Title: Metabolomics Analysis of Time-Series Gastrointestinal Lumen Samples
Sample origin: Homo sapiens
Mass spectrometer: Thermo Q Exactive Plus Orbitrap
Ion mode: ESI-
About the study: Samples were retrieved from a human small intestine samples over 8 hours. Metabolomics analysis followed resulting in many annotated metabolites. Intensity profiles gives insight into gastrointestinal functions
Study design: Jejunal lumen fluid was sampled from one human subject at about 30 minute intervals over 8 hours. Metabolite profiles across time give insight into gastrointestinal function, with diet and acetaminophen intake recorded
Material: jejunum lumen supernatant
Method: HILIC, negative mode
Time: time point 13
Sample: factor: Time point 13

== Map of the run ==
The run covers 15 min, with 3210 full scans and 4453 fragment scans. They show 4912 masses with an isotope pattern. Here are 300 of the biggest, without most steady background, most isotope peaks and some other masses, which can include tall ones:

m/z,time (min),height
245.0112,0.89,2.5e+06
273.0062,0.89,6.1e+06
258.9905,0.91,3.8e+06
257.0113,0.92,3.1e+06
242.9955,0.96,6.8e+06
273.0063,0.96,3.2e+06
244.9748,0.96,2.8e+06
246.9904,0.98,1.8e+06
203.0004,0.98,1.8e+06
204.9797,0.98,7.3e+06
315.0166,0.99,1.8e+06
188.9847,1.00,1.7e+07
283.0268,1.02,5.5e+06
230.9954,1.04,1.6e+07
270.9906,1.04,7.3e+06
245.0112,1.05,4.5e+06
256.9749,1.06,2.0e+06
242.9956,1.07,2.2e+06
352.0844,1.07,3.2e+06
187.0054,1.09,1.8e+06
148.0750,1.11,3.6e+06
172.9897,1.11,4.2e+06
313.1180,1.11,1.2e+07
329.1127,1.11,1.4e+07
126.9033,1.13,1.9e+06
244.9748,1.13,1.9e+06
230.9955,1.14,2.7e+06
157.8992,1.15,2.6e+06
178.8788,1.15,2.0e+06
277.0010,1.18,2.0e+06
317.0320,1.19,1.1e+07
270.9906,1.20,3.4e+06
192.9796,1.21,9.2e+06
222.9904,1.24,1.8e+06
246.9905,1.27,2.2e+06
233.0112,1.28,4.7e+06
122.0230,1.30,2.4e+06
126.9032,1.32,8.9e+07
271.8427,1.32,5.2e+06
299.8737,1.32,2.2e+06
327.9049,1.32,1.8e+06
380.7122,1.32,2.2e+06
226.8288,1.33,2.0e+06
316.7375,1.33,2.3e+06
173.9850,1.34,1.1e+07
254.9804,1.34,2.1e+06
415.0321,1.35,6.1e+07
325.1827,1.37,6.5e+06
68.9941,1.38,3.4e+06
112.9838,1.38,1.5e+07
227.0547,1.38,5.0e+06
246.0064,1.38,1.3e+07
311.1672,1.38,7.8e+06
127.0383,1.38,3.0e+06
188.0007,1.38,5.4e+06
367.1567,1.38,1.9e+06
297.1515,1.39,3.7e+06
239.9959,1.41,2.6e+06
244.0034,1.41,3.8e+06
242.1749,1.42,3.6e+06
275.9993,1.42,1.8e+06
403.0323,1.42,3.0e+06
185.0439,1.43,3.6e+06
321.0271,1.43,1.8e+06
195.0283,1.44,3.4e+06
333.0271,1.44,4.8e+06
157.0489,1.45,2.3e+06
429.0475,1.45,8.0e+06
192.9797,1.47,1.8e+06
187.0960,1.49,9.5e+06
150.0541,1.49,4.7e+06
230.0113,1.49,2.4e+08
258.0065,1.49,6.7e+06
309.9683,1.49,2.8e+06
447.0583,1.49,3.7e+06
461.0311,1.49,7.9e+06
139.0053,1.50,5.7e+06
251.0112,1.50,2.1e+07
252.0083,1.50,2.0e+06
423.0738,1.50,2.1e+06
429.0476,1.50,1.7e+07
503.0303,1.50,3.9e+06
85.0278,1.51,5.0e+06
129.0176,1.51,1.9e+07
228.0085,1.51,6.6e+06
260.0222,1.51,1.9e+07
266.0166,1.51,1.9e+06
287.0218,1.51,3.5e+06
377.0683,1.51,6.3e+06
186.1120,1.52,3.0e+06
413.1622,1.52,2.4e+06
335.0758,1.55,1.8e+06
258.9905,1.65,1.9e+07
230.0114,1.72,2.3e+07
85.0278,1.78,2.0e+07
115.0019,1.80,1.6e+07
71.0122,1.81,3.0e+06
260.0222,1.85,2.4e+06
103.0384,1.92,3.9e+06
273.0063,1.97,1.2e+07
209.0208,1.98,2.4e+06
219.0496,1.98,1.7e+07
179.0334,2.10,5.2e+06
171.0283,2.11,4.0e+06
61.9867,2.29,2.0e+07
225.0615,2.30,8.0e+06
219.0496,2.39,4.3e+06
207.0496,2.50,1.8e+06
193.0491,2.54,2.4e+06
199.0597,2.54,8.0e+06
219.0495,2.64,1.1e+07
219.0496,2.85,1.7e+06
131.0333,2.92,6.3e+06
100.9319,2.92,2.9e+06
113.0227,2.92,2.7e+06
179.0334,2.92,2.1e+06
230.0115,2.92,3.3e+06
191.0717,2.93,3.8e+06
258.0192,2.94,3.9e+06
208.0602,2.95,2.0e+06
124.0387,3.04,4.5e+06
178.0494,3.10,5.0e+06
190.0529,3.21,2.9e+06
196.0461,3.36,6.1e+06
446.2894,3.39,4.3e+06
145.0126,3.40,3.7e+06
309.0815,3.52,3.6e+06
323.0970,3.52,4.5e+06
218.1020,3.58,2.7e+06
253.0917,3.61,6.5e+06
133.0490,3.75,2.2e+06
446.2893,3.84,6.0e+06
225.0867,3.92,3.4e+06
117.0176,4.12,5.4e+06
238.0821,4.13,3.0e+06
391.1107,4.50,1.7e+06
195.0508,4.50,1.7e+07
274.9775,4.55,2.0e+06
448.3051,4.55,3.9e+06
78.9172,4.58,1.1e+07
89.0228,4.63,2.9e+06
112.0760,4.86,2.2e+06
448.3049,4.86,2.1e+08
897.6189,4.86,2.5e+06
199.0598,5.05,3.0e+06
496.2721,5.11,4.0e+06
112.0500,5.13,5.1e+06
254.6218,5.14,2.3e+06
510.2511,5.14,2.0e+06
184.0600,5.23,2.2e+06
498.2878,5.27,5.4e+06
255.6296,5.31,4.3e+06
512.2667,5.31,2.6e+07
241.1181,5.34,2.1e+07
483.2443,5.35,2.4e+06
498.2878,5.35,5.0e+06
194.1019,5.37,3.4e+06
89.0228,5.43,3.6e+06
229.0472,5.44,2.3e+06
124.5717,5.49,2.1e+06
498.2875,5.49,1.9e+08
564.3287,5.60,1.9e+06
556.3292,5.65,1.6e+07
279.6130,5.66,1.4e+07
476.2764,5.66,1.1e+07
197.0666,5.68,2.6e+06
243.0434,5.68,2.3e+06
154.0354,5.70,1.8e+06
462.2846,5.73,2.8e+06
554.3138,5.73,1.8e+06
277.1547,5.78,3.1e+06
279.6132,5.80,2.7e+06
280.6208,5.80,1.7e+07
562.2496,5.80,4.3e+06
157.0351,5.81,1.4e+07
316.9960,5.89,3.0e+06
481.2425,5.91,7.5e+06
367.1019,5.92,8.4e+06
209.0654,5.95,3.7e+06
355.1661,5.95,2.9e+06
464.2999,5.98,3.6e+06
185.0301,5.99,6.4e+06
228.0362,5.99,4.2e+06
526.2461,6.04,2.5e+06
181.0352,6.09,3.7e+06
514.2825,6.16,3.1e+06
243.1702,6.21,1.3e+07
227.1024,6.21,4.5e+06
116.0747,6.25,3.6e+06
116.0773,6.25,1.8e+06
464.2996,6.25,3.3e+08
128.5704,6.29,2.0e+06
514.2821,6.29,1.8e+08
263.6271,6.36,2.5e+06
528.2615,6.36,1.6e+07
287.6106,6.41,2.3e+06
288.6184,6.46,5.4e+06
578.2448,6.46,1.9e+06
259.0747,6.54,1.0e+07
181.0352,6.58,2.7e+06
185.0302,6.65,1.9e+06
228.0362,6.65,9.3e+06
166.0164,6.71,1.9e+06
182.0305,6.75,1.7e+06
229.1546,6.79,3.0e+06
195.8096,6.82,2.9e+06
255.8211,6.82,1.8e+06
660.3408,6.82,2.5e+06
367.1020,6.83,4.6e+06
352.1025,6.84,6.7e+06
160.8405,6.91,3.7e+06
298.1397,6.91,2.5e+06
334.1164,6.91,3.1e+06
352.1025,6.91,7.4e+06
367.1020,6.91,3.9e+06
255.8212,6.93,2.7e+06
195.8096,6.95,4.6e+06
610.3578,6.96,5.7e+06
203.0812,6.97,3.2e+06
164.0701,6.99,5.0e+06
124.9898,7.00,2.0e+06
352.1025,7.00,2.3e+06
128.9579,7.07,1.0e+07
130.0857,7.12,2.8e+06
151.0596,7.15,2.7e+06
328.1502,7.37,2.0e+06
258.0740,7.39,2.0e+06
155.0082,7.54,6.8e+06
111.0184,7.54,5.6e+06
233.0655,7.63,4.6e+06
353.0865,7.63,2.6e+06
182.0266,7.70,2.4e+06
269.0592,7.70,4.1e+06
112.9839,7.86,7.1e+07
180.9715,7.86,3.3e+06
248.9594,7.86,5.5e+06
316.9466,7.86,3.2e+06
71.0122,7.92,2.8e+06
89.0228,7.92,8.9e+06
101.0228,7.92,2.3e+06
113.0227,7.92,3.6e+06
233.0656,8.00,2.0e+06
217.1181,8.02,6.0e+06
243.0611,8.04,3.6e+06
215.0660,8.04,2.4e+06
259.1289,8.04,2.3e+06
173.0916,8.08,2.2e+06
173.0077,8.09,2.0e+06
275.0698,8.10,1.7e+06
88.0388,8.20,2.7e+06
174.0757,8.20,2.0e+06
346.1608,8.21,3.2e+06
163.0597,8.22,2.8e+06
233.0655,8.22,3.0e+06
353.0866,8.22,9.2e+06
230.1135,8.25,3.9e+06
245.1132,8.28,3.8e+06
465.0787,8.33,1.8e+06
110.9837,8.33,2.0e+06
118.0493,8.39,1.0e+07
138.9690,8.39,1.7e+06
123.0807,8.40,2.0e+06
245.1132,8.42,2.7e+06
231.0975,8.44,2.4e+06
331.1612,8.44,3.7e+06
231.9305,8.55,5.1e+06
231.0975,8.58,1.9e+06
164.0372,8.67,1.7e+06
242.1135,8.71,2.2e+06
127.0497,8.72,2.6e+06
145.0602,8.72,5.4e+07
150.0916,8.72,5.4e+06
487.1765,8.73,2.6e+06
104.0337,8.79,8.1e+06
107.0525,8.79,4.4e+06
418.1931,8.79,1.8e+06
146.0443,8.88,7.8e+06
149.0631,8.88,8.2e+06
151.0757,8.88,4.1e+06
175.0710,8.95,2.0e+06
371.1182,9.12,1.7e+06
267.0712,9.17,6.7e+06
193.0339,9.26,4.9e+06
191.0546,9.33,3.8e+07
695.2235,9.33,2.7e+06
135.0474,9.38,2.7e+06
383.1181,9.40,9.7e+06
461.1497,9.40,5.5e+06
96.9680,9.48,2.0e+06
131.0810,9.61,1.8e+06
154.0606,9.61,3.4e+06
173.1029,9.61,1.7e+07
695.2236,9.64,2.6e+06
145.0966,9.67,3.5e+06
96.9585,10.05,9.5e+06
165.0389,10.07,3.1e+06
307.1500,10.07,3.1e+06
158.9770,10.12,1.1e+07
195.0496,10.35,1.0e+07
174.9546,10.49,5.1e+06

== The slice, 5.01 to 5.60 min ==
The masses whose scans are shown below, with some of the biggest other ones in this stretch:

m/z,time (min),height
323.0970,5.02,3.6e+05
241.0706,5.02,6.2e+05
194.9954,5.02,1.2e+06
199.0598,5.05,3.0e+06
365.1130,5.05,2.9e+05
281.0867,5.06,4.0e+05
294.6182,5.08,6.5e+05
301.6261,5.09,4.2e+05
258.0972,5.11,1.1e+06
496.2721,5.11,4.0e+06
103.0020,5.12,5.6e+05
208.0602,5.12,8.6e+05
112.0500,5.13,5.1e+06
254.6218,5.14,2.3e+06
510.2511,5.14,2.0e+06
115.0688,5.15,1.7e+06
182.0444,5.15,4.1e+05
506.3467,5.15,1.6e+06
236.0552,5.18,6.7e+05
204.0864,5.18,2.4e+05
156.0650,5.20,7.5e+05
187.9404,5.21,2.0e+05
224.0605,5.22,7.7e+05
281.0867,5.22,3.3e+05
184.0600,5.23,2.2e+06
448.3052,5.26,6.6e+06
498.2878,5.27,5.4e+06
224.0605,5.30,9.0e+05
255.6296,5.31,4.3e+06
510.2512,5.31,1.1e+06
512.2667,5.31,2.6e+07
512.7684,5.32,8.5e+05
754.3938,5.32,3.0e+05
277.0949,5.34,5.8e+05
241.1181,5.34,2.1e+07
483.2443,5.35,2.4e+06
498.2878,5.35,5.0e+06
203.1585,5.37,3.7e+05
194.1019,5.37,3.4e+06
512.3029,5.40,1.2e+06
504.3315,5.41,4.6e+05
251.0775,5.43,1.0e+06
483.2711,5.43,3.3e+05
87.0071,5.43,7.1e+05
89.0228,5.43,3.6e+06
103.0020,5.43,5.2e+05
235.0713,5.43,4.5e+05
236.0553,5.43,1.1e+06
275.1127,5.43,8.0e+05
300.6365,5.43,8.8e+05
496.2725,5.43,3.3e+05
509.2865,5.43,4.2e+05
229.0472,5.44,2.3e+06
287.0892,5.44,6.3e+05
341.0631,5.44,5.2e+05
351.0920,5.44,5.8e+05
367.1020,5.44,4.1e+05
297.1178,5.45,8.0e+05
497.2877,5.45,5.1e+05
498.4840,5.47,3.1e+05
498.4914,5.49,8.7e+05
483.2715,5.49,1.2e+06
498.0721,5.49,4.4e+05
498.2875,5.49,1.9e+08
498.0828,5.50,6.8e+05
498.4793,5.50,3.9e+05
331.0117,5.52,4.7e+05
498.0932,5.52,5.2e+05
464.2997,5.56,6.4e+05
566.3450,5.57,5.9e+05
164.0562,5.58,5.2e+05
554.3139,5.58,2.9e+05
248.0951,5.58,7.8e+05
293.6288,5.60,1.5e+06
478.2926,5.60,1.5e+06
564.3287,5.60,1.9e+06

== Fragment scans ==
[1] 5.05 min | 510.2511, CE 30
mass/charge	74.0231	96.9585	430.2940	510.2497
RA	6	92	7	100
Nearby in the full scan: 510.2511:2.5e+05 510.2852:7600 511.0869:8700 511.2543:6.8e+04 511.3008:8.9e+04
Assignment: Likely formula C26H41NO7S ([M-H]-, ion C26H40NO7S-). Likely class: Steroids and steroid derivatives.
Ranked candidates for C26H41NO7S [M-H]-:
- CC(CCC(=O)NCC(=O)O)C1CCC2C3CC=C4CC(OS(=O)(=O)O)CCC4(C)C3CCC12C (49%)
- something else (51%)

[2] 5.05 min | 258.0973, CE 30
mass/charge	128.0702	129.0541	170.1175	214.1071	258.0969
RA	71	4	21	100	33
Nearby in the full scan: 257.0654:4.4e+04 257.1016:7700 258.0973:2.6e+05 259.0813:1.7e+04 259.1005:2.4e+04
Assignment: Best ion formula, uncertain: C11H16NO6-.
Ranked candidates for C11H17NO6 [M-H]-:
- 2-(oxane-2-carbonylamino)pentanedioic acid, O=C(O)CCC(NC(=O)C1CCCCO1)C(=O)O (5%)
- O=C(O)CCC(C(=O)O)N1CCCCC1C(=O)O (in silico) (4%)
- 2-[(2-methyloxolane-2-carbonyl)amino]pentanedioic acid, CC1(C(=O)NC(CCC(=O)O)C(=O)O)CCCO1 (4%)
- something else (87%)

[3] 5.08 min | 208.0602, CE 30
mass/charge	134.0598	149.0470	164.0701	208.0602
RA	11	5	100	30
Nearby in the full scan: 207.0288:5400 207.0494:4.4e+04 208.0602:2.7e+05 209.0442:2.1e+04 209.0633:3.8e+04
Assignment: Likely formula C10H11NO4 ([M-H]-, ion C10H10NO4-).

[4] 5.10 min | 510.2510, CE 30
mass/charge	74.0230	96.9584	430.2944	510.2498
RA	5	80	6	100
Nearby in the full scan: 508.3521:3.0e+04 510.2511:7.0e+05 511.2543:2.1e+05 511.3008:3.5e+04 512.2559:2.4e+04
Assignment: Likely formula C26H41NO7S ([M-H]-, ion C26H40NO7S-). Likely class: Steroids and steroid derivatives.
Ranked candidates for C26H41NO7S [M-H]-:
- CC(CCC(=O)NCC(=O)O)C1CCC2C3CC=C4CC(OS(=O)(=O)O)CCC4(C)C3CCC12C (49%)
- something else (51%)

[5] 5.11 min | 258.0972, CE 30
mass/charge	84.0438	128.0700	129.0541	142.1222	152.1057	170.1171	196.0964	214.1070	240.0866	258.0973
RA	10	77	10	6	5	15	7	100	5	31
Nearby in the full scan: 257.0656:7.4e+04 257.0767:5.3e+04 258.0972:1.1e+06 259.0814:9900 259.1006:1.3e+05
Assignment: Best ion formula, uncertain: C11H16NO6-.
Ranked candidates for C11H17NO6 [M-H]-:
- 2-(oxane-2-carbonylamino)pentanedioic acid, O=C(O)CCC(NC(=O)C1CCCCO1)C(=O)O (5%)
- O=C(O)CCC(C(=O)O)N1CCCCC1C(=O)O (in silico) (4%)
- 2-[(2-methyloxolane-2-carbonyl)amino]pentanedioic acid, CC1(C(=O)NC(CCC(=O)O)C(=O)O)CCCO1 (4%)
- something else (87%)

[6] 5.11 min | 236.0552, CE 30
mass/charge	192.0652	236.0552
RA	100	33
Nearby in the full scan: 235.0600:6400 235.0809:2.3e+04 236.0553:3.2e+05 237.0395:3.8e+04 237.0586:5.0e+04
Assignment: The ion is C11H10NO5-.

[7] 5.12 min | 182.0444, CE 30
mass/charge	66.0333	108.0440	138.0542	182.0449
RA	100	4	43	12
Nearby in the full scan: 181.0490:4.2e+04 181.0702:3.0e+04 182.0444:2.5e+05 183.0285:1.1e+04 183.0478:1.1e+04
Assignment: Formula only (level 4): C8H9NO4, [M-H]-.

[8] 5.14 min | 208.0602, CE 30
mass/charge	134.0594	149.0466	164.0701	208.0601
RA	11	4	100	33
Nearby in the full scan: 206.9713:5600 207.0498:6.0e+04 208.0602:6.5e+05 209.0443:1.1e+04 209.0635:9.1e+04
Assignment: Likely formula C10H11NO4 ([M-H]-, ion C10H10NO4-).

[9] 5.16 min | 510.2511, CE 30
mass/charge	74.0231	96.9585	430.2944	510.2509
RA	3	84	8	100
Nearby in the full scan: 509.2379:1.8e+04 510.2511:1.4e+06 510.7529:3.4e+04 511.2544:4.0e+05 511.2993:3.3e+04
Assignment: Likely formula C26H41NO7S ([M-H]-, ion C26H40NO7S-). Likely class: Steroids and steroid derivatives.
Ranked candidates for C26H41NO7S [M-H]-:
- CC(CCC(=O)NCC(=O)O)C1CCC2C3CC=C4CC(OS(=O)(=O)O)CCC4(C)C3CCC12C (49%)
- something else (51%)

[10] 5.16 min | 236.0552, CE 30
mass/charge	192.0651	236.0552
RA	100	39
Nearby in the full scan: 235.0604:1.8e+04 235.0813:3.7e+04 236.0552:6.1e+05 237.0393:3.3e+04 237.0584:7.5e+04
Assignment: Likely formula C11H11NO5 ([M-H]-, ion C11H10NO5-).

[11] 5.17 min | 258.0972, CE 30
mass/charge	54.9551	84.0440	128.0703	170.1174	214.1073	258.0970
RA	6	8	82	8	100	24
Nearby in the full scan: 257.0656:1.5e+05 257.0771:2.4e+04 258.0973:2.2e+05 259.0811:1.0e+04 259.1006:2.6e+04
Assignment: Best ion formula, uncertain: C11H16NO6-.
Ranked candidates for C11H17NO6 [M-H]-:
- 2-(oxane-2-carbonylamino)pentanedioic acid, O=C(O)CCC(NC(=O)C1CCCCO1)C(=O)O (5%)
- O=C(O)CCC(C(=O)O)N1CCCCC1C(=O)O (in silico) (4%)
- 2-[(2-methyloxolane-2-carbonyl)amino]pentanedioic acid, CC1(C(=O)NC(CCC(=O)O)C(=O)O)CCCO1 (4%)
- something else (87%)

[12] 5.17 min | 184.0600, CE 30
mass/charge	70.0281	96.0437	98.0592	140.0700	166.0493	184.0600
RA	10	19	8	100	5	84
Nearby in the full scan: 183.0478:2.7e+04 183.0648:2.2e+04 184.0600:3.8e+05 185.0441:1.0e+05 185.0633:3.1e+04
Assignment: The ion is C8H10NO4-.

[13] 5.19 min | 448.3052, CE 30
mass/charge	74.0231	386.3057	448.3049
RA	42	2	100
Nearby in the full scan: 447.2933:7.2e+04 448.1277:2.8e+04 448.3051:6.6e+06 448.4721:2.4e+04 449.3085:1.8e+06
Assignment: The ion is C26H42NO5-. Likely class: Steroids and steroid derivatives. May be an in-source fragment.

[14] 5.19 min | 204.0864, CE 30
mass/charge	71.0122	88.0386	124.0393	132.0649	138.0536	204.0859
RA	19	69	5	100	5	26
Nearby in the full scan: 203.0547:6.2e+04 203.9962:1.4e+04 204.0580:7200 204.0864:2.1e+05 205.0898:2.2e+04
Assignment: Likely formula C8H15NO5 ([M-H]-, ion C8H14NO5-).
Ranked candidates for C8H15NO5 [M-H]-:
- 3-[(2,4-dihydroxy-3-methylbutanoyl)amino]propanoic acid, CC(CO)C(O)C(=O)NCCC(=O)O (10%)
- 3-[(2,3-dihydroxy-3-methylbutanoyl)amino]propanoic acid, CC(C)(O)C(O)C(=O)NCCC(=O)O (4%)
- something else (86%)

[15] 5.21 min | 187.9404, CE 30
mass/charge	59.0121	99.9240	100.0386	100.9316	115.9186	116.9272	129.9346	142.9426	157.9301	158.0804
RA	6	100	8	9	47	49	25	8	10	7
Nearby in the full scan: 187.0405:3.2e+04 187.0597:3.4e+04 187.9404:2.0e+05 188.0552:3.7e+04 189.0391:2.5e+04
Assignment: Reads as inorganic or metal-containing ion.

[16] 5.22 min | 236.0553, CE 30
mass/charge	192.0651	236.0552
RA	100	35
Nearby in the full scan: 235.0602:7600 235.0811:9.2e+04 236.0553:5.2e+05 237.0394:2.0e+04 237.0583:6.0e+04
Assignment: Likely formula C11H11NO5 ([M-H]-, ion C11H10NO5-).

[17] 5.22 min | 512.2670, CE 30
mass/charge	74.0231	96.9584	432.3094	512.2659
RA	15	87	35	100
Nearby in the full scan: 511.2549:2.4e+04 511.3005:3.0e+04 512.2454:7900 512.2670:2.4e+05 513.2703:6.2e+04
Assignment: C26H43NO7S, seen as [M-H]-; assigned to Sulfoglycolithocholic acid, CC(CCC(=O)NCC(=O)O)C1CCC2C3CCC4CC(OS(=O)(=O)O)CCC4(C)C3CCC12C. Likely class: Steroids and steroid derivatives.
Ranked candidates for C26H43NO7S [M-H]-:
- Sulfoglycolithocholic acid, CC(CCC(=O)NCC(=O)O)C1CCC2C3CCC4CC(OS(=O)(=O)O)CCC4(C)C3CCC12C (92%)
- something else (8%)

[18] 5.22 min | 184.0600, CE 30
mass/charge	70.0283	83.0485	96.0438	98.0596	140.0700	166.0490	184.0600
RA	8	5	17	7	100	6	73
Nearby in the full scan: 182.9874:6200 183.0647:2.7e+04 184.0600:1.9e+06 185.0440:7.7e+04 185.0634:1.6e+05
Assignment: Likely formula C8H11NO4 ([M-H]-, ion C8H10NO4-).

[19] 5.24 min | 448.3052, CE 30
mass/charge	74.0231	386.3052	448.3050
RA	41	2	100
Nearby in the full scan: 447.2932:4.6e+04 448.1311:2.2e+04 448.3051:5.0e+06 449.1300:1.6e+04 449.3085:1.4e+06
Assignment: The ion is C26H42NO5-. Likely class: Steroids and steroid derivatives.

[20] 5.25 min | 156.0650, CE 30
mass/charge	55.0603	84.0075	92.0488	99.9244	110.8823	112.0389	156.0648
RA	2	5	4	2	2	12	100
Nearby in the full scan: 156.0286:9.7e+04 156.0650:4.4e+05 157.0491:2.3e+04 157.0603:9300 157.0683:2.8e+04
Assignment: Losses from the precursor: CH2O2 + H2O to 92.0488. Fragments with one fitting formula: 84.0075 C3H2NO2-. Tentative formulas, best first: C7H10NO3-, score 0.70. If right, neutral C7H11NO3, [M-H]-. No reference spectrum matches.

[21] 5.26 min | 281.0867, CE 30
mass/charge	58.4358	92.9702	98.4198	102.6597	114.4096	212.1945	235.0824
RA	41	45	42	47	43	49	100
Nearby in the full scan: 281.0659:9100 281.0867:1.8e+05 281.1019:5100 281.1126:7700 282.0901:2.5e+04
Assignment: Best ion formula, uncertain: C10H17O9-. This scan alone may not settle the call. Much of the strong signal is not assigned to this ion.

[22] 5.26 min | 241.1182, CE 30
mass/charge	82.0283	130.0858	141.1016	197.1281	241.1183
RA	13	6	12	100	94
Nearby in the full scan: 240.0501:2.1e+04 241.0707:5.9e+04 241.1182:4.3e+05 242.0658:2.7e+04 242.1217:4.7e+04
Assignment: The ion is C11H17N2O4-. Likely class: Carboxylic acids and derivatives.

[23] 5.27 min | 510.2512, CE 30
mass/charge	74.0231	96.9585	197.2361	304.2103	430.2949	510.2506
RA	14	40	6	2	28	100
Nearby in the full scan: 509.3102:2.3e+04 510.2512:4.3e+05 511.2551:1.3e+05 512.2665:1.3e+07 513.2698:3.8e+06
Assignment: Losses from the precursor: SO3 to 430.2949. [M-H]- of C26H41NO7S, probably CC(CCC(=O)NCC(=O)O)C1CCC2C3CC=C4CC(OS(=O)(=O)O)CCC4(C)C3CCC12C.
Ranked candidates for C26H41NO7S [M-H]-:
- CC(CCC(=O)NCC(=O)O)C1CCC2C3CC=C4CC(OS(=O)(=O)O)CCC4(C)C3CCC12C (74%)
- something else (26%)

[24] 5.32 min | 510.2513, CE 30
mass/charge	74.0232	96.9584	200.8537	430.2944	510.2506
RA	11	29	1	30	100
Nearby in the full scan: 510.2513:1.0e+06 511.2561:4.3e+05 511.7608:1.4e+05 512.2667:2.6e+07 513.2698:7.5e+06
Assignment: Losses from the precursor: SO3 to 430.2944. [M-H]- of C26H41NO7S, probably CC(CCC(=O)NCC(=O)O)C1CCC2C3CC=C4CC(OS(=O)(=O)O)CCC4(C)C3CCC12C. Likely class: Steroids and steroid derivatives.
Ranked candidates for C26H41NO7S [M-H]-:
- CC(CCC(=O)NCC(=O)O)C1CCC2C3CC=C4CC(OS(=O)(=O)O)CCC4(C)C3CCC12C (75%)
- something else (25%)

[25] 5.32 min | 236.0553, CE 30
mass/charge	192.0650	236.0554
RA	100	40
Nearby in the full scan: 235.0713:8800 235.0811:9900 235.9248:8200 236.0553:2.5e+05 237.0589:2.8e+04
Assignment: Losses from the precursor: CO2 to 192.0650. Likely formula C11H11NO5 ([M-H]-, ion C11H10NO5-).

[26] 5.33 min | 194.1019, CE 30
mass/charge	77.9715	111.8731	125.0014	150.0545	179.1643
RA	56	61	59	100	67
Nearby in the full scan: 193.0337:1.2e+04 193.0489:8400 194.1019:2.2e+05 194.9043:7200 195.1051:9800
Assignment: Best ion formula, uncertain: C7H16NO5-. Much of the strong signal is not assigned to this ion.

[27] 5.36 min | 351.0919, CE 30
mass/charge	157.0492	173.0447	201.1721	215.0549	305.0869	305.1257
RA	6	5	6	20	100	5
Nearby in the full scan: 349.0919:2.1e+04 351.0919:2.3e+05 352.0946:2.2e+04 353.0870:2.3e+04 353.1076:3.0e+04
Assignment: Losses from the precursor: CH2O2 to 305.0869. Best ion formula, uncertain: C13H19O11-.

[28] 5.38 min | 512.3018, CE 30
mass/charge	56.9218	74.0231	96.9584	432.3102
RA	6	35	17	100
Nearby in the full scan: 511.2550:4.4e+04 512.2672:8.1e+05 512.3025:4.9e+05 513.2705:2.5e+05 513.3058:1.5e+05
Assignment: Fragments with one fitting formula: 74.0231 C2H4NO2-. Possible markers: 74.0231 (glycinate). Tentative formulas, best first: C27H46NO6S-, score 0.73. If right, neutral C27H47NO6S, [M-H]-. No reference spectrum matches. The spectrum may be mixed.

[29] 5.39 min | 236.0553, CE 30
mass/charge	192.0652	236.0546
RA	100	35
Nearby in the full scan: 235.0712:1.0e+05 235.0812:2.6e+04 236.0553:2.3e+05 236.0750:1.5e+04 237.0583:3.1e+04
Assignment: Losses from the precursor: CO2 to 192.0652. Likely formula C11H11NO5 ([M-H]-, ion C11H10NO5-).

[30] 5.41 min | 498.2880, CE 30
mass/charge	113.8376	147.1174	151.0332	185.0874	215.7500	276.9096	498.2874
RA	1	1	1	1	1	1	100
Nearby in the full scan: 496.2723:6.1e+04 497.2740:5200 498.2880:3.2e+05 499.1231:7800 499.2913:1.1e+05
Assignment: Best ion formula, uncertain: C26H44NO6S-. This scan alone may not settle the call.

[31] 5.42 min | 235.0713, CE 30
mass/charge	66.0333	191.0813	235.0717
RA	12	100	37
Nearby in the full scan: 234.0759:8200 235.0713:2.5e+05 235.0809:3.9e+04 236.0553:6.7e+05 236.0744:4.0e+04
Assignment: C11H11N2O4- fits the precursor's mass; [M-H]- of C11H12N2O4. Structure not assigned.

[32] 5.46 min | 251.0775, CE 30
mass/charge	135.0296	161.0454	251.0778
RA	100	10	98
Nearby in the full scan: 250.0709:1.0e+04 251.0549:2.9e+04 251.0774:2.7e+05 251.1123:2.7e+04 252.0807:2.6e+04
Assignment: [M-H]- of C10H12N4O4, probably Deoxyinosine, O=c1[nH]cnc2c1ncn2C1CC(O)C(CO)O1. Likely class: Purine nucleosides.
Ranked candidates for C10H12N4O4 [M-H]-:
- Deoxyinosine, O=c1[nH]cnc2c1ncn2C1CC(O)C(CO)O1 (77%)
- something else (23%)

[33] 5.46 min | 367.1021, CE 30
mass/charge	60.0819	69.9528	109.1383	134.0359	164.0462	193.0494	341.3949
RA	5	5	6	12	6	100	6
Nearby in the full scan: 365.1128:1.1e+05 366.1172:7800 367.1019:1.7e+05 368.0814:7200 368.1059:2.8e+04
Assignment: [M-H]- of C17H20O9; best candidate, uncertain: 3-O-Feruloylquinic acid, COc1cc(C=CC(=O)OC2CC(O)(C(=O)O)CC(O)C2O)ccc1O.
Ranked candidates for C17H20O9 [M-H]-:
- 3-O-Feruloylquinic acid, COc1cc(C=CC(=O)OC2CC(O)(C(=O)O)CC(O)C2O)ccc1O (56%)
- COc1ccc(C=CC(=O)OC2CC(O)(C(=O)O)CC(O)C2O)cc1O (12%)
- something else (32%)

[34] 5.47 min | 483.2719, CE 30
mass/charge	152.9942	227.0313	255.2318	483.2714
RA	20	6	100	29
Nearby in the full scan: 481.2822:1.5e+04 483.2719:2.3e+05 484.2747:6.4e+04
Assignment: Tentatively the lipid LPG 16:0 (C22H45O9P, [M-H]-).

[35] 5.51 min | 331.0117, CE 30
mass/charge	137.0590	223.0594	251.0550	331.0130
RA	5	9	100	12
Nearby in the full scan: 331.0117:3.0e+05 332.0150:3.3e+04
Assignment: Losses from the precursor: SO3 to 251.0550. Tentative formulas, best first: C12H11O9S-, score 0.76. If right, neutral C12H12O9S, [M-H]-. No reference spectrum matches.

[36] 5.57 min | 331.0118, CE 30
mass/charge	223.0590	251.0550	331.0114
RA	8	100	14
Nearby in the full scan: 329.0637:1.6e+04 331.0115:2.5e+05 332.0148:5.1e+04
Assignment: Losses from the precursor: SO3 to 251.0550. Tentative formulas, best first: C12H11O9S-, score 0.44. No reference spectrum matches.

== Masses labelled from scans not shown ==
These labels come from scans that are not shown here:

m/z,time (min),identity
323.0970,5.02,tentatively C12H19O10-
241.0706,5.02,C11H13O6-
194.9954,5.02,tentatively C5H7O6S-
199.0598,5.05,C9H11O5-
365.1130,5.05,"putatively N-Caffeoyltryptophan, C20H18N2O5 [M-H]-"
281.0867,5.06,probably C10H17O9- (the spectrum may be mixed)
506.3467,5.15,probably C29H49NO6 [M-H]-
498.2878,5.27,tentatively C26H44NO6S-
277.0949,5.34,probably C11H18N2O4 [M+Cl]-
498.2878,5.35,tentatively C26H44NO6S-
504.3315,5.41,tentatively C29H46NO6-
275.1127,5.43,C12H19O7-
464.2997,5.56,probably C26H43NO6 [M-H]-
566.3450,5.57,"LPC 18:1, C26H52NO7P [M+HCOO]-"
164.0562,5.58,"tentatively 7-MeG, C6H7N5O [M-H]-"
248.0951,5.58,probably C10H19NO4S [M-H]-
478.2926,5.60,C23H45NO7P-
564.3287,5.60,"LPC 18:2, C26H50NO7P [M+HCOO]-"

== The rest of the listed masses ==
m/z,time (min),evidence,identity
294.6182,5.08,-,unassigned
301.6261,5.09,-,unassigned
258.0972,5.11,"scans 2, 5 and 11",tentatively C11H16NO6-
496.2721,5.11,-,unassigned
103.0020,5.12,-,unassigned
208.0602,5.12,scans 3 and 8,probably C10H11NO4 [M-H]-
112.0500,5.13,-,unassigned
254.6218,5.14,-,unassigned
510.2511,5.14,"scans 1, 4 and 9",probably C26H41NO7S [M-H]-
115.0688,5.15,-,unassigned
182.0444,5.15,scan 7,probably C8H9NO4 [M-H]-
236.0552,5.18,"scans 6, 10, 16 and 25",probably C11H11NO5 [M-H]-
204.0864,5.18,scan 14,probably C8H15NO5 [M-H]-
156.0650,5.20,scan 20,unassigned
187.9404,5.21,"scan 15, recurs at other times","probably an inorganic or metal-containing ion (perhaps background, or a peak's tail)"
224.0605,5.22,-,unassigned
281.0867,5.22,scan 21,tentatively C10H17O9- (the spectrum may be mixed)
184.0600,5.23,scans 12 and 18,probably C8H11NO4 [M-H]-
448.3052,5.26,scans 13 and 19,C26H42NO5-
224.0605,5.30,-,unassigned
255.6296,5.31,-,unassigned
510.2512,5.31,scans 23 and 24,"likely CC(CCC(=O)NCC(=O)O)C1CCC2C3CC=C4CC(OS(=O)(=O)O)CCC4(C)C3CCC12C, C26H41NO7S [M-H]-"
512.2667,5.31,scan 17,"Sulfoglycolithocholic acid, C26H43NO7S [M-H]-"
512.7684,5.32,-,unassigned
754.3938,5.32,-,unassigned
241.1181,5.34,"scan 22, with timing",probably [M-H]- of the molecule that gives 277.0949 (C11H18N2O4)
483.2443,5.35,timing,probably [2M-H]- of the molecule that gives 277.0949 (C11H18N2O4)
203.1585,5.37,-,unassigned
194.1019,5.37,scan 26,tentatively C7H16NO5- (the spectrum may be mixed)
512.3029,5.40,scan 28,unassigned
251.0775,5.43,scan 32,"likely Deoxyinosine, C10H12N4O4 [M-H]-"
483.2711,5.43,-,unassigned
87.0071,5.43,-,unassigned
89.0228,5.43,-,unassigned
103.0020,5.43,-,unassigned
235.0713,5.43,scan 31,probably C11H12N2O4 [M-H]-
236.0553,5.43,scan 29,probably C11H11NO5 [M-H]-
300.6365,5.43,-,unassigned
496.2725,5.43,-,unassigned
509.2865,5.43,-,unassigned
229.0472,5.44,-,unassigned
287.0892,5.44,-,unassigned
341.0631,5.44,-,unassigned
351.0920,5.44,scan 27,tentatively C13H19O11-
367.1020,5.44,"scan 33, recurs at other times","tentatively 3-O-Feruloylquinic acid, C17H20O9 [M-H]- (perhaps background, or a peak's tail)"
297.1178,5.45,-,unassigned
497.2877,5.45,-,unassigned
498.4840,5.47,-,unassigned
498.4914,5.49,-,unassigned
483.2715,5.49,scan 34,"tentatively LPG 16:0, C22H45O9P [M-H]-"
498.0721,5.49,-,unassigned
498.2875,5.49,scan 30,tentatively C26H44NO6S-
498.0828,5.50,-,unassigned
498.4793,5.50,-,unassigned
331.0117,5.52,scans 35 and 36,unassigned
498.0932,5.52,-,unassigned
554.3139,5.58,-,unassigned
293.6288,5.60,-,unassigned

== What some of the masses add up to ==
- At 5.34 min, 3 masses probably come from one molecule, C11H18N2O4: 277.0949 [M+Cl]-, 241.1181 [M-H]- and 483.2443 [2M-H]-.